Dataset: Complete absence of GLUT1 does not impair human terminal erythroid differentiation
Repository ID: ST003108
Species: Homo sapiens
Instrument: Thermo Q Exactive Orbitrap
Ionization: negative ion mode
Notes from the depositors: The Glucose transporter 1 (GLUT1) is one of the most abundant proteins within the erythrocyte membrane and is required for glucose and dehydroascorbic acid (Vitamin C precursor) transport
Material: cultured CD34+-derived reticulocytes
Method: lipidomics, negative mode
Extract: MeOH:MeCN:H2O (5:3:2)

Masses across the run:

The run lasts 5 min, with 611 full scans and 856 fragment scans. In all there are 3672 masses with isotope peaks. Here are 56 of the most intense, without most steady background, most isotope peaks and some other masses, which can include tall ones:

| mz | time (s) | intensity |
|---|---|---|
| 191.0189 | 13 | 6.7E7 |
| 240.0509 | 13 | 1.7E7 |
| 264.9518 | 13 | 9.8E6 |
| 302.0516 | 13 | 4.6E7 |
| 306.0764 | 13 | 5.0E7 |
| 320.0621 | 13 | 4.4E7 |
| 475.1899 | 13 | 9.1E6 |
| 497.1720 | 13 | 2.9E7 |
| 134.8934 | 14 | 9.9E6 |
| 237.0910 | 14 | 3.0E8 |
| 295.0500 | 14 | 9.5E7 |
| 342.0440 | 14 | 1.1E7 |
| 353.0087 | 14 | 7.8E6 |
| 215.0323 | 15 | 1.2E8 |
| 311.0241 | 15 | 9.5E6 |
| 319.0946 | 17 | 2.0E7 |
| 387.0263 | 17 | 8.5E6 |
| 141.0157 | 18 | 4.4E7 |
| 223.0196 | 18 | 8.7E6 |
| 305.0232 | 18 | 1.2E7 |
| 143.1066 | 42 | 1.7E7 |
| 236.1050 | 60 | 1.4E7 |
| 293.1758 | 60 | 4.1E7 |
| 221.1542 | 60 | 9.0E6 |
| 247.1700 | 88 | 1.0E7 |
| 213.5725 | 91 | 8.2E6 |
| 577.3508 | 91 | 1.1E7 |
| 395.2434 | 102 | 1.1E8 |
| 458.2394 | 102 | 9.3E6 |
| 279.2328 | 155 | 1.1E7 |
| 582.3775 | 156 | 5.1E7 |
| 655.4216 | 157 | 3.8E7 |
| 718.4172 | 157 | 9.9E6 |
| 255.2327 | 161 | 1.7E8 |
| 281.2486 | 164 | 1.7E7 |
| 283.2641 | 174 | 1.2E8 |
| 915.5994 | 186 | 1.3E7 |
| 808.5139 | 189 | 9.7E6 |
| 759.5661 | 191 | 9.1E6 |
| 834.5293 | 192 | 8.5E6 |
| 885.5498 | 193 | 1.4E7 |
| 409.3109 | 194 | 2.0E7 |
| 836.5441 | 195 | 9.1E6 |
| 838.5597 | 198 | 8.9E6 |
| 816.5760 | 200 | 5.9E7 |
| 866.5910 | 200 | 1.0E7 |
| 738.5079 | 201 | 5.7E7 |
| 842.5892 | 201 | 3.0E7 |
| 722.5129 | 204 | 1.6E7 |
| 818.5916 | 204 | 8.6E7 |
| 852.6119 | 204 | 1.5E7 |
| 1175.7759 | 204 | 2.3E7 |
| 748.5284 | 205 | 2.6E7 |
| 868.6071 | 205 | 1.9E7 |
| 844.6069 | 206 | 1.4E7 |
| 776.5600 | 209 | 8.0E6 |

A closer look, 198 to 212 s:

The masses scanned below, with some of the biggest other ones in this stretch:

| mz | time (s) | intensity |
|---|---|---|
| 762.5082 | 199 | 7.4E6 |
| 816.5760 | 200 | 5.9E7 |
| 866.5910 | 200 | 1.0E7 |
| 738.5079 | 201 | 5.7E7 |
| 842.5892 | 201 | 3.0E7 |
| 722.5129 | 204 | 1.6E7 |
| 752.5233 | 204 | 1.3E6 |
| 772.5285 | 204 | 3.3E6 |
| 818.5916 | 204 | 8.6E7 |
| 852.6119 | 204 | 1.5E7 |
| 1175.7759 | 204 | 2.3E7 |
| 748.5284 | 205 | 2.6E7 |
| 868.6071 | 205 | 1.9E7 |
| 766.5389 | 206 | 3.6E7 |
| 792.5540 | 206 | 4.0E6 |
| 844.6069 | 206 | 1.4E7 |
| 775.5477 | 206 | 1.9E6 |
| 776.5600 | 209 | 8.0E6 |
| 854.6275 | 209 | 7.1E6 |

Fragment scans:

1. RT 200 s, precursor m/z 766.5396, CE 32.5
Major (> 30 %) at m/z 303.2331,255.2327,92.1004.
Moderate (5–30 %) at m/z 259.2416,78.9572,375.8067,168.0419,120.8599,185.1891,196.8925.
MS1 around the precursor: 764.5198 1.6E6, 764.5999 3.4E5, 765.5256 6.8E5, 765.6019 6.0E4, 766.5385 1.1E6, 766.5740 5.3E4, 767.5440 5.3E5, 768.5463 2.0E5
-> Composition C43H77NO8P-; not identified further.

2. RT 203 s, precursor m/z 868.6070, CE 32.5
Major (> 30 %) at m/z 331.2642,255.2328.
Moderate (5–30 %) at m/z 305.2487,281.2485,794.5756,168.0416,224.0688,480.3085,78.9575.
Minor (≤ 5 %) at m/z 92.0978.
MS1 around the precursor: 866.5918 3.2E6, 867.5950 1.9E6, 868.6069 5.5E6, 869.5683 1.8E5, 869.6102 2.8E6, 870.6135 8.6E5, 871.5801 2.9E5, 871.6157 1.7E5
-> Composition C48H87NO10P-; not identified further. Estimated probability 1.00. Likely class: Glycerophospholipids.
Peak assignments: 168.0416 C4H11NO4P- | 224.0688 C7H15NO5P- | 255.2328 C16H31O2- | 480.3085 C23H47NO7P-

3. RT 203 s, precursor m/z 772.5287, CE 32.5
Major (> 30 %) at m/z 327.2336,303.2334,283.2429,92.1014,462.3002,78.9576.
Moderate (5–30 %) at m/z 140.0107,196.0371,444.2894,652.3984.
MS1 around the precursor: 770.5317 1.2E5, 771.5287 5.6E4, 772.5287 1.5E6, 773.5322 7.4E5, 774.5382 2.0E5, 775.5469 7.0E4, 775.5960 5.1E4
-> Tentative composition C45H75NO7P-. This ion alone may not settle the call.

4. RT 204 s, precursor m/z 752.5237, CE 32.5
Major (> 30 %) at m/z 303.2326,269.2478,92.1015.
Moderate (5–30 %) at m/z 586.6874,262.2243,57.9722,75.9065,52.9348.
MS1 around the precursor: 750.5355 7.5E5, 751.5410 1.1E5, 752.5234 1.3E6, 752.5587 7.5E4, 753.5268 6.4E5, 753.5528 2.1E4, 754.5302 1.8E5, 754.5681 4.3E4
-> C42H75NO8P-; most likely C42H76NO8P as [M-H]-. No structure assigned. Estimated probability 0.93. Likely class: Glycerophospholipids. This scan alone may not settle the call.
Peak assignments: 269.2478 C17H33O2- | 303.2326 C20H31O2-

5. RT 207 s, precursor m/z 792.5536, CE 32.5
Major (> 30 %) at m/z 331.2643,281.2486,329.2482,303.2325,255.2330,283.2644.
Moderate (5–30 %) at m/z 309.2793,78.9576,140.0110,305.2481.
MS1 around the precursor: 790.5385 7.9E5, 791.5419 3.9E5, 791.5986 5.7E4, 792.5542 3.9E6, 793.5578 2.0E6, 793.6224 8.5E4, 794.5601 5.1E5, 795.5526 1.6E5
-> Lipid: PE 40:5 (C45H80NO8P, [M-H]-).
Peak assignments: 140.0110 C2H7NO4P- | 303.2325 C20H31O2- | 305.2481 C20H33O2- | 309.2793 C20H37O2- | 329.2482 C22H33O2-

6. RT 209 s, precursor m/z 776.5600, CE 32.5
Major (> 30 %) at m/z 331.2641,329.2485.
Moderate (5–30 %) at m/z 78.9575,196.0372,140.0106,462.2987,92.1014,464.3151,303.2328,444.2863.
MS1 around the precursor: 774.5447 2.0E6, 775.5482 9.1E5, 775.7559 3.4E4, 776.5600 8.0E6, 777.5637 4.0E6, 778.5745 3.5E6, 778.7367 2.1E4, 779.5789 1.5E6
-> C45H79NO7P-; most likely C45H80NO7P as [M-H]-. No structure assigned. Estimated probability 0.93. Likely class: Glycerophospholipids.
Peak assignments: 140.0106 C2H7NO4P- | 196.0372 C5H11NO5P- | 444.2863 C23H43NO5P-

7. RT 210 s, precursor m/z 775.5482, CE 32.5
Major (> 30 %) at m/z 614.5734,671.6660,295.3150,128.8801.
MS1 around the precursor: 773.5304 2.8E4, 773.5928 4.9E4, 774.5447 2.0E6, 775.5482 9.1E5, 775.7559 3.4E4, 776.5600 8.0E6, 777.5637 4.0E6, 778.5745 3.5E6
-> Tentative composition C42H80O10P-. This scan alone may not settle the call. Much of the strong signal is not assigned to this ion.

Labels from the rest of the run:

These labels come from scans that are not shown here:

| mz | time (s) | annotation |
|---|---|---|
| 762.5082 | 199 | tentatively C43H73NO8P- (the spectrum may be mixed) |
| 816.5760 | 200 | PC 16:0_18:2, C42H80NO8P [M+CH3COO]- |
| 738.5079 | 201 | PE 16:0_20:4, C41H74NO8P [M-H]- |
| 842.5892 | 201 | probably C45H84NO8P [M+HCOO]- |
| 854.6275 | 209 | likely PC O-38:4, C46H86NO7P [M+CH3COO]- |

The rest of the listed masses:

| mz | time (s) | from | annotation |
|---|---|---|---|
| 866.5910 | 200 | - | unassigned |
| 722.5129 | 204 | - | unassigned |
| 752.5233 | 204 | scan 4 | probably C42H76NO8P [M-H]- |
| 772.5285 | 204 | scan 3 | tentatively C45H75NO7P- |
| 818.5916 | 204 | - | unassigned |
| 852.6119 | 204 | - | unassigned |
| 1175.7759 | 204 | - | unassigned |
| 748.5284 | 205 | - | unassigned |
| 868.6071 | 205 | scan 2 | C48H87NO10P- |
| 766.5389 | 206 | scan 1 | probably C43H77NO8P- |
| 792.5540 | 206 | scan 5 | PE 40:5, C45H80NO8P [M-H]- |
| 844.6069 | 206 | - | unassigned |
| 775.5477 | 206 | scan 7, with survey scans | probably an isotope peak of 774.5441, and not the ion that its scan alone suggests |
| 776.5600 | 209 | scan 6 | probably C45H80NO7P [M-H]- |